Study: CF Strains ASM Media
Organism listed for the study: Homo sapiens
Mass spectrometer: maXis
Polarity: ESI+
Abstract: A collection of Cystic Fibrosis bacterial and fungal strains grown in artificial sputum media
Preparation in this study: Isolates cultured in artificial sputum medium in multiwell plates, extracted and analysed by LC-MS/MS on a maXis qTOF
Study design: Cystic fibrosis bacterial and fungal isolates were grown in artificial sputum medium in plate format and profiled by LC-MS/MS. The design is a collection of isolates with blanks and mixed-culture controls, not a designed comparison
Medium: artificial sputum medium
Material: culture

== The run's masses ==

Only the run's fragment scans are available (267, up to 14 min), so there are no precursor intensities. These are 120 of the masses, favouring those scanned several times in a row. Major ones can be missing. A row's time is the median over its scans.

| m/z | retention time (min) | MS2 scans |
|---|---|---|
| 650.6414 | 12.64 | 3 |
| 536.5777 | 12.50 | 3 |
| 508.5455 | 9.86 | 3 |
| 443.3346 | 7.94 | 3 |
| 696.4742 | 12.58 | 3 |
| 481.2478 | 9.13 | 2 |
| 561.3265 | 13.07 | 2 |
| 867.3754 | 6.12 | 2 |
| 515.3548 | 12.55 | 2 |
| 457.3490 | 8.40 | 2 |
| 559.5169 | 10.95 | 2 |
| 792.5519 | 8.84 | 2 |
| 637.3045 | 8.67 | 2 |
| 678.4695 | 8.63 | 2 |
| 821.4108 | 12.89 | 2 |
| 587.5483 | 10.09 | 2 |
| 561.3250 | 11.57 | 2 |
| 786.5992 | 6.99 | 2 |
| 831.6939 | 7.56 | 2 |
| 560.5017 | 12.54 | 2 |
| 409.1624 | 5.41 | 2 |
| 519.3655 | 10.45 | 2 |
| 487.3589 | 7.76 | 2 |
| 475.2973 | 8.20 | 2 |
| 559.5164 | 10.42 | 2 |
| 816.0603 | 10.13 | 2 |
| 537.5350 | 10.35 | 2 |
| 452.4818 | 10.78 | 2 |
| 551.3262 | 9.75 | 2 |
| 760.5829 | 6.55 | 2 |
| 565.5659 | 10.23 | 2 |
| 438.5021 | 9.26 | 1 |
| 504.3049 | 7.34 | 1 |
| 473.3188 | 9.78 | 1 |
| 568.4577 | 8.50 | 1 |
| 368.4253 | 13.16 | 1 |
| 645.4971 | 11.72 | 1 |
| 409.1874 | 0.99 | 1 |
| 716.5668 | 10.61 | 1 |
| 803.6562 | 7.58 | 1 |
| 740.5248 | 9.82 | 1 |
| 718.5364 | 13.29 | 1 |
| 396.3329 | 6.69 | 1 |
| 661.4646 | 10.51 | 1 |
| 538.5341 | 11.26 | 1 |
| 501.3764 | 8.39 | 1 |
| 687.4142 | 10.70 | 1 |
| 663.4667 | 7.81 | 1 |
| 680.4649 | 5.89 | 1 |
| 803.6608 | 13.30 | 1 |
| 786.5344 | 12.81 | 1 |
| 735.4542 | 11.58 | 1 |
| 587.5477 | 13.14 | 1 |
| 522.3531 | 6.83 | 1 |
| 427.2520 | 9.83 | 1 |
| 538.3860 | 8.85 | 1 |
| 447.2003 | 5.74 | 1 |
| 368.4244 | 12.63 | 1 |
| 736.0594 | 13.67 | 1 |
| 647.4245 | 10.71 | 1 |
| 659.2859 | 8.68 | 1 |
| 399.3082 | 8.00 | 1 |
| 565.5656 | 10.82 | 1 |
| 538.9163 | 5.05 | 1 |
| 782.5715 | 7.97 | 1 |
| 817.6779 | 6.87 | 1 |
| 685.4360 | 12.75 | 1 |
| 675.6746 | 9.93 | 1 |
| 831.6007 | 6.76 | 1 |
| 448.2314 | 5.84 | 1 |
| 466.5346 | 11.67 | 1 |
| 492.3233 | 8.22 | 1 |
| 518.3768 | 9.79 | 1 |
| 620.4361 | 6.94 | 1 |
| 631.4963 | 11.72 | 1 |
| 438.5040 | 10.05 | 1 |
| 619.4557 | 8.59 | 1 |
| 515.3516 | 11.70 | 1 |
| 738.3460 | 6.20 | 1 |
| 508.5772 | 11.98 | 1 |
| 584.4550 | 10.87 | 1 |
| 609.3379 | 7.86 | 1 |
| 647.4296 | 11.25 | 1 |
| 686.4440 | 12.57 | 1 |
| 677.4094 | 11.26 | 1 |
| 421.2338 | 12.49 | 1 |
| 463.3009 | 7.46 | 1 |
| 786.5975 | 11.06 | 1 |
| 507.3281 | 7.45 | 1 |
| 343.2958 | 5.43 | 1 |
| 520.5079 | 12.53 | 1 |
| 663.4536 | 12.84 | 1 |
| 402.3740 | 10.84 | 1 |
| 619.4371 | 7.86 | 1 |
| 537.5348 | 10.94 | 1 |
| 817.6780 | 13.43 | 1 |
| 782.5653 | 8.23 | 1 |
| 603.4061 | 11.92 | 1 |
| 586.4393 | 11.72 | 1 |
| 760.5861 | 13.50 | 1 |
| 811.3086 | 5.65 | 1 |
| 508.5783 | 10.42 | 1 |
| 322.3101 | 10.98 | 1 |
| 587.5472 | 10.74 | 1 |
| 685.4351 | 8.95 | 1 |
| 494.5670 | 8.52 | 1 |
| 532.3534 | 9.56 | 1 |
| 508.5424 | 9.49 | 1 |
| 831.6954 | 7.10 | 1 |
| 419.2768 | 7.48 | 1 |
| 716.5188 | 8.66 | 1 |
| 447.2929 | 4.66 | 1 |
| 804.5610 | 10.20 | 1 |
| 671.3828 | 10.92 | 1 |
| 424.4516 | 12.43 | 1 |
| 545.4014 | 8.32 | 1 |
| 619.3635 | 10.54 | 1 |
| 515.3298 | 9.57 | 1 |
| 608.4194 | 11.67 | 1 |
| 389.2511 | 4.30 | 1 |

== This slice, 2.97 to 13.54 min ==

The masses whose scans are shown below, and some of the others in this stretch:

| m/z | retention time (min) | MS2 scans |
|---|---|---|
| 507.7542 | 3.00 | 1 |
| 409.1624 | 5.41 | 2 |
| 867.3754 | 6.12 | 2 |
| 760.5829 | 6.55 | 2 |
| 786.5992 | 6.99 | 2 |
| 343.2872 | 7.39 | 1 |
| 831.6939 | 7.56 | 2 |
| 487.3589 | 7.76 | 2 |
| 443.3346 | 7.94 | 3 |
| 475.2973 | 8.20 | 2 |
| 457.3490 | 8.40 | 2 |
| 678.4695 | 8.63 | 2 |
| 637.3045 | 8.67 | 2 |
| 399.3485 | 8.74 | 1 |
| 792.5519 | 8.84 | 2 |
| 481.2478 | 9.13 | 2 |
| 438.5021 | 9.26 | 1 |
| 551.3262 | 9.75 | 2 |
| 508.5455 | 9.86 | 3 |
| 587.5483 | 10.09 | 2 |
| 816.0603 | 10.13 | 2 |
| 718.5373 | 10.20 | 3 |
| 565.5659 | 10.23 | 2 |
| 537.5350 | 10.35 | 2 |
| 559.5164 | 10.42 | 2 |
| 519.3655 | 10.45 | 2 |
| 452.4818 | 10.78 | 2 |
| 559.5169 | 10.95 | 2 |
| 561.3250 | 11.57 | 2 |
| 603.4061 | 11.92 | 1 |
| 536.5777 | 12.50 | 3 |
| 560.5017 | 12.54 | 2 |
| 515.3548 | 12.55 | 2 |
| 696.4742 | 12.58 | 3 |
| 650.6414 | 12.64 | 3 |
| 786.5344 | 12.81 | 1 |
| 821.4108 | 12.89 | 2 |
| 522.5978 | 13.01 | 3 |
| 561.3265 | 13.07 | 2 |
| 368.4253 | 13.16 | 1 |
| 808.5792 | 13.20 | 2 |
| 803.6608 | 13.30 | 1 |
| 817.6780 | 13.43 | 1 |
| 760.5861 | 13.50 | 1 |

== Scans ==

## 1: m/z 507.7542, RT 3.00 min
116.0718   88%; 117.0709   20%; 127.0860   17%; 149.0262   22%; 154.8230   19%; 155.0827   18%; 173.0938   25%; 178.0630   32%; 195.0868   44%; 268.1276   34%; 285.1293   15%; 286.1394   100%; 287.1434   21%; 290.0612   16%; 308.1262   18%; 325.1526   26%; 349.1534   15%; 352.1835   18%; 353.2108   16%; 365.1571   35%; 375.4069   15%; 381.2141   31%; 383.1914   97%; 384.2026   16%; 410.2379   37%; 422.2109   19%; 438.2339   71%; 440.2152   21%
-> Small ions: 117.0709 C9H9+, 116.0718 C5H10NO2+. No formula scored well. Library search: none.

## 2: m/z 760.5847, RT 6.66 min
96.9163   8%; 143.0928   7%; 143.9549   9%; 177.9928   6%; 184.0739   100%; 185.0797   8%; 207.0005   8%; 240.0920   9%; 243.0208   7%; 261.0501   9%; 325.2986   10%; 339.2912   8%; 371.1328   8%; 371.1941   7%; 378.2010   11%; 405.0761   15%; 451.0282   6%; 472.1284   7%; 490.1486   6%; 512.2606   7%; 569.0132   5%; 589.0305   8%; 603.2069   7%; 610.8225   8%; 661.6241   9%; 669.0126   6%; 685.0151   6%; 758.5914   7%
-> phosphatidylcholine; PC 34:1; C42H82NO8P; [M+H]+. Only the total of carbons and double bonds is known.
Peak formulas, by exact mass: 339.2912: C21H39O3+; 261.0501: C10H14O6P+; 184.0739: C5H15NO4P+

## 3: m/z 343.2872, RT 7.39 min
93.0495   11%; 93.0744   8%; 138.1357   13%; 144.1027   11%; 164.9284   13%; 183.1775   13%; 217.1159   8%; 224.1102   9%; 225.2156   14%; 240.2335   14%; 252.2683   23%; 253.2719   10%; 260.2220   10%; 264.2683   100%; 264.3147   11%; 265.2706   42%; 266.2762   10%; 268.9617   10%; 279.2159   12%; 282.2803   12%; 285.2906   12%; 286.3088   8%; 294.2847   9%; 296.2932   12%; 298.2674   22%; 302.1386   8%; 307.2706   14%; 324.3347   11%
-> Losses from the precursor: CH3NO to 298.2674. No formula scored well. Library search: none.

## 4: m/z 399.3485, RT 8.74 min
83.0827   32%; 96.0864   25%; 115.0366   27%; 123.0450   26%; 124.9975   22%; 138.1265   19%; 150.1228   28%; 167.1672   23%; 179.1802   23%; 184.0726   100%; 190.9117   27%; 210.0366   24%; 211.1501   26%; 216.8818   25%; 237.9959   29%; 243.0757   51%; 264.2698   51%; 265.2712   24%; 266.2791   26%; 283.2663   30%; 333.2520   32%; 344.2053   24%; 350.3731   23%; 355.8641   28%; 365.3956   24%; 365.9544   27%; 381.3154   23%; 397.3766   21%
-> Small ions: 150.1228 C5H16N3O2+, 123.0450 C7H7O2+. No formula scored well. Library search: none.

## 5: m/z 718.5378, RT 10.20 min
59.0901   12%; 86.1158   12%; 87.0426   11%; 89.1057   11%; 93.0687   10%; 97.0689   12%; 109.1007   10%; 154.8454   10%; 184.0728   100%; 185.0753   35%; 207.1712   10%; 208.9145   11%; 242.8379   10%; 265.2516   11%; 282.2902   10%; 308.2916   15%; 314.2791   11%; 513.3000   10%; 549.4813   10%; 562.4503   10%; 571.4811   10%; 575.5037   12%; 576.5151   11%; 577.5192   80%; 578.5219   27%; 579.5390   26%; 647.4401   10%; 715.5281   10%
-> Composition C39H77NO8P+; not identified further. Likely class: Glycerophospholipids.
Peak formulas, by exact mass: 579.5390: C37H71O4+; 577.5192: C37H69O4+; 575.5037: C37H67O4+; 265.2516: C18H33O+; 184.0728: C5H15NO4P+; 109.1007: C8H13+; 93.0687: C7H9+

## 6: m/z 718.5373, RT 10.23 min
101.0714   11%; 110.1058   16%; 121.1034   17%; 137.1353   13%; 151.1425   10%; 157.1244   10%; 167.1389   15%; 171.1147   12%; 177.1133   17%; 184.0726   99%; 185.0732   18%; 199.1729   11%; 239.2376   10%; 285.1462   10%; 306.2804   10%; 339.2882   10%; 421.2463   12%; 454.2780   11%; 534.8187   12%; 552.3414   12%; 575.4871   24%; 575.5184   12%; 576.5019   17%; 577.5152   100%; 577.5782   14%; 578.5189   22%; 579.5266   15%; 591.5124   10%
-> Composition C39H77NO8P+; not identified further. Likely class: Glycerophospholipids.
Peak formulas, by exact mass: 591.5124: C34H72O5P+; 577.5152: C37H69O4+; 576.5019: C36H66NO4+; 575.5184: C34H72O4P+; 339.2882: C21H39O3+; 306.2804: C20H36NO+; 239.2376: C16H31O+; 184.0726: C5H15NO4P+

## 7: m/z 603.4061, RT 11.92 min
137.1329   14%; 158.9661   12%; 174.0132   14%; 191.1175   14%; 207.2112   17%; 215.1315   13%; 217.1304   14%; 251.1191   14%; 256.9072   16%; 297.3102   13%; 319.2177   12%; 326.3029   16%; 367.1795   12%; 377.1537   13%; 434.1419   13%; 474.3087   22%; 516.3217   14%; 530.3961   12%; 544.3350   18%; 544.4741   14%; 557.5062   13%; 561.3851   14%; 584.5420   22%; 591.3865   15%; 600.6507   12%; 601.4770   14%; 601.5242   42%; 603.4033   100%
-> Losses from the precursor: C3H9N to 544.3350. Small ions: 137.1329 C10H17+. No formula scored well. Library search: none.

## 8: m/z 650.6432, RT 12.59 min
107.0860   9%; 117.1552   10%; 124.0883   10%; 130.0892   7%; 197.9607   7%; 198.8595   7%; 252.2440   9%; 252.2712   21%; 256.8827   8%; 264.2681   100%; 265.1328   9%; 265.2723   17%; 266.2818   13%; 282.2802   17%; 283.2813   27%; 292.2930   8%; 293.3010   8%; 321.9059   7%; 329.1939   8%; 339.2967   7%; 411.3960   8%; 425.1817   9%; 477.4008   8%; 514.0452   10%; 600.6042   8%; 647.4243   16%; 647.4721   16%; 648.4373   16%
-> Lipid: Cer 18:1;O2/24:0 (C42H83NO3, [M+H]+).
Peak formulas, by exact mass: 600.6042: C41H78NO+; 282.2802: C18H36NO+; 264.2681: C18H34N+; 107.0860: C8H11+

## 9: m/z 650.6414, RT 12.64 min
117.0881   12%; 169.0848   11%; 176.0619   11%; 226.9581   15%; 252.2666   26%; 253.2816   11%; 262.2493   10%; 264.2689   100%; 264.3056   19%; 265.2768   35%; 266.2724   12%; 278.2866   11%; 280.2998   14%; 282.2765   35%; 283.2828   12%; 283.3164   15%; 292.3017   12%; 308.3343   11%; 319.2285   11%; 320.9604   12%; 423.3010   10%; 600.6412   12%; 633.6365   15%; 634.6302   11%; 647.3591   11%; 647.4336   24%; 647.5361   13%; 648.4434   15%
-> Fragments are those of a ceramide. Mass fits Cer 18:1;O2/24:0, C42H83NO3, as [M+H]+.
Peak formulas, by exact mass: 292.3017: C20H38N+; 280.2998: C19H38N+; 278.2866: C19H36N+; 264.2689: C18H34N+; 252.2666: C17H34N+; 169.0848: C9H13O3+

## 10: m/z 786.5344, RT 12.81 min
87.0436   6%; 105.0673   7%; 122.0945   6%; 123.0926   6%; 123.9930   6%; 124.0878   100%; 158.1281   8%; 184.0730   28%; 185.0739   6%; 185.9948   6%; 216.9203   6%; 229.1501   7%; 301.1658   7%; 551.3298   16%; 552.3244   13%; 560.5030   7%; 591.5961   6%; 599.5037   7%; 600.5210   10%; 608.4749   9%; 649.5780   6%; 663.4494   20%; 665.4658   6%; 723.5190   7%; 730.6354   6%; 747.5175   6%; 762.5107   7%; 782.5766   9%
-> Ion formula probably C42H77NO10P+. This scan alone may not settle the call.
Peak formulas, by exact mass: 747.5175: C40H76O10P+; 649.5780: C41H77O5+; 600.5210: C35H70NO6+; 599.5037: C39H67O4+; 560.5030: C36H66NO3+; 551.3298: C27H52O9P+; 301.1658: C15H25O6+; 185.9948: C6H5NO4P+; 184.0730: C5H15NO4P+; 87.0436: C4H7O2+

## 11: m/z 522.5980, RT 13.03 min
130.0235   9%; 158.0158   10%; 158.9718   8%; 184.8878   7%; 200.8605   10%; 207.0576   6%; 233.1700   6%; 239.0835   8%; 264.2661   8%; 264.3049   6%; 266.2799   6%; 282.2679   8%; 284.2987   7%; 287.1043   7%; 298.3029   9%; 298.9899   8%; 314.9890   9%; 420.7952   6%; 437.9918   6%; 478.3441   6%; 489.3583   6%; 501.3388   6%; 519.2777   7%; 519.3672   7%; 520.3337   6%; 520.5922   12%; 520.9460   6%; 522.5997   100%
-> Ion formula probably C36H76N+.

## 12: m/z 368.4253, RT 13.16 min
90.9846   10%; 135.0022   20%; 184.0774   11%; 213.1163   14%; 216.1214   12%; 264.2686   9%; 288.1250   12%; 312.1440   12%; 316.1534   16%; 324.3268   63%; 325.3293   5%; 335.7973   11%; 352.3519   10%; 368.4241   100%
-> Ion formula probably C25H54N+. Much of the strong signal is not assigned to this ion.

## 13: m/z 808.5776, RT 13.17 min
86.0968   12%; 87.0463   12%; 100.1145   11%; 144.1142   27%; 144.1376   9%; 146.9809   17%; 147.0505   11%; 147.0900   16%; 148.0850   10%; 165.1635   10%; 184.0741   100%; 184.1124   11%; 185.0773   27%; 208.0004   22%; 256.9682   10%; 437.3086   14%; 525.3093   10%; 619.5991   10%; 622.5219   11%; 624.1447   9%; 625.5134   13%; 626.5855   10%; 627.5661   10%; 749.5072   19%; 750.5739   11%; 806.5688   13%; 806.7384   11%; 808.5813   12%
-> Ion formula probably C44H84NNaO8P+. This ion alone may not settle the call.
Peak formulas, by exact mass: 808.5813: precursor; 749.5072: C41H75NaO8P+; 184.1124: C13H14N+; 165.1635: C12H21+; 146.9809: C2H5NaO4P+; 144.1376: C8H18NO+; 86.0968: C5H12N+

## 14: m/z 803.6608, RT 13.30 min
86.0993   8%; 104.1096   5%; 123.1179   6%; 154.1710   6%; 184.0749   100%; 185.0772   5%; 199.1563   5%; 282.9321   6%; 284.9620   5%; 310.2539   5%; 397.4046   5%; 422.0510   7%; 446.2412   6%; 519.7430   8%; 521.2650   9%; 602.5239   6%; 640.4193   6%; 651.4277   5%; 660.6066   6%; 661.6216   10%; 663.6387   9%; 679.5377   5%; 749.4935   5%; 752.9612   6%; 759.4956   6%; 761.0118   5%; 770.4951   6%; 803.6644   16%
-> Ion formula probably C45H92N2O7P+.
Peak formulas, by exact mass: 803.6644: precursor; 679.5377: C36H76N2O7P+; 663.6387: C42H83N2O3+; 660.6066: C39H83NO4P+; 602.5239: C35H73NO4P+; 397.4046: C26H53O2+; 310.2539: C22H32N+; 123.1179: C9H15+

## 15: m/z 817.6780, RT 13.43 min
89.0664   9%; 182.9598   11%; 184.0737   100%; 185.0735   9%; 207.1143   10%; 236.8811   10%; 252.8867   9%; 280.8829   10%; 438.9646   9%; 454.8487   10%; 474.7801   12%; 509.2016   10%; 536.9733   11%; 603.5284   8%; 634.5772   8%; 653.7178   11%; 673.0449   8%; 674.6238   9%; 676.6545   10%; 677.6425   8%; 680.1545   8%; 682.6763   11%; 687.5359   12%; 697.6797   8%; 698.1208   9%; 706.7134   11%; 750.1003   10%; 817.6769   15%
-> Ion formula probably C46H94N2O7P+.
Peak formulas, by exact mass: 817.6769: precursor; 687.5359: C39H76O7P+; 634.5772: C40H76NO4+; 184.0737: C5H15NO4P+

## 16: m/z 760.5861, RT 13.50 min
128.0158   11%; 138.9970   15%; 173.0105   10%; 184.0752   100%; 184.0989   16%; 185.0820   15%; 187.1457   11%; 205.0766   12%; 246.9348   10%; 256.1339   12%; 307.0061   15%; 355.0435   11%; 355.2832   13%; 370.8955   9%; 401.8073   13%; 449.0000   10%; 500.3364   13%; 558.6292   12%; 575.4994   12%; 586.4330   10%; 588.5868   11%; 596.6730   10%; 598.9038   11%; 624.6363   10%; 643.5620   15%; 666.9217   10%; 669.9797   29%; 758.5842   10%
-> Lipid: PC 34:1 (C42H82NO8P, [M+H]+).
Peak formulas, by exact mass: 575.4994: C37H67O4+; 500.3364: C23H51NO8P+; 355.2832: C21H39O4+; 256.1339: C16H18NO2+; 185.0820: C9H13O4+; 184.0752: C12H10NO+

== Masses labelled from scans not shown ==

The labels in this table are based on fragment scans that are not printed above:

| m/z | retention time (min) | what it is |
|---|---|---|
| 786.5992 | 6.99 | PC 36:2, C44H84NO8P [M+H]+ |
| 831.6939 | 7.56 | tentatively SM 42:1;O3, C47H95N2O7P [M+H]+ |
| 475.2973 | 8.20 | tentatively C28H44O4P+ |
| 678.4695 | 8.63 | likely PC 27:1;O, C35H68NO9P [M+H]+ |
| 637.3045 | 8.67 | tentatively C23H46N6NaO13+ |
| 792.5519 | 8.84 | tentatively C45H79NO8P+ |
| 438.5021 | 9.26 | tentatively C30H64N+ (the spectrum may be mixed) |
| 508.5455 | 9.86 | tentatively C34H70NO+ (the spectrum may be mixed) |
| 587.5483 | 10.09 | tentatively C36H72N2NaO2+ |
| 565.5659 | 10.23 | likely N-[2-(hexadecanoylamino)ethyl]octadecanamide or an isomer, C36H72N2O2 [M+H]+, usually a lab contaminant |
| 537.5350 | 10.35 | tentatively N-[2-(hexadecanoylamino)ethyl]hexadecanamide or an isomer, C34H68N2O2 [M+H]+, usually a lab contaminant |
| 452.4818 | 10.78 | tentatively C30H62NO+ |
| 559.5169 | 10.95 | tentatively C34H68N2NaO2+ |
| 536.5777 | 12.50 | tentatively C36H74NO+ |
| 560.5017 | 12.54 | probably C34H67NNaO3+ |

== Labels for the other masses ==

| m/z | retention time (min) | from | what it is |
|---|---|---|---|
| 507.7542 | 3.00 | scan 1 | not assigned |
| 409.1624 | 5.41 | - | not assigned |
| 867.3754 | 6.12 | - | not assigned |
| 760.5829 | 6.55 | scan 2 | PC 34:1, C42H82NO8P [M+H]+ |
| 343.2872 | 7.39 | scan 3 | not assigned |
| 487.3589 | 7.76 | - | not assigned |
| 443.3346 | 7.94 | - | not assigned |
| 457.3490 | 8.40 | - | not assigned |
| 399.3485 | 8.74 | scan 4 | not assigned |
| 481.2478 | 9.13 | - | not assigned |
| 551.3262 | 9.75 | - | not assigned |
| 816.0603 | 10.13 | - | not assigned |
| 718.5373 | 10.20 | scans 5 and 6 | C39H77NO8P+ |
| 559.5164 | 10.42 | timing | probably [M+Na]+ of the molecule that gives 537.5350 (tentatively N-[2-(hexadecanoylamino)ethyl]hexadecanamide or an isomer), usually a lab contaminant |
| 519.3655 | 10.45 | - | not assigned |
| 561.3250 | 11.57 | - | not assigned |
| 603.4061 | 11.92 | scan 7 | not assigned |
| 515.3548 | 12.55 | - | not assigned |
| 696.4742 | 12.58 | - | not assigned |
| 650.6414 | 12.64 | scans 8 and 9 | Cer 18:1;O2/24:0, C42H83NO3 [M+H]+ |
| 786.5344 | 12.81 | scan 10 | tentatively C42H77NO10P+ |
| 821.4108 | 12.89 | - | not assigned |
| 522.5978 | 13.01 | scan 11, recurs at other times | tentatively C36H76N+ (perhaps background, or a peak's tail) |
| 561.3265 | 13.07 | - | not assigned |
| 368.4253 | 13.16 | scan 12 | tentatively C25H54N+ (the spectrum may be mixed) |
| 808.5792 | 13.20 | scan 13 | tentatively C44H84NNaO8P+ |
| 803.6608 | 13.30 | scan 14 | tentatively C45H92N2O7P+ |
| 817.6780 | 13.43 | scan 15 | tentatively C46H94N2O7P+ |
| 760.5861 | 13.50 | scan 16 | PC 34:1, C42H82NO8P [M+H]+ |

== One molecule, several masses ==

- At 10.35 min, 2 masses probably come from one molecule, tentatively N-[2-(hexadecanoylamino)ethyl]hexadecanamide or an isomer (C34H68N2O2), usually a lab contaminant: 537.5350 [M+H]+ and 559.5164 [M+Na]+.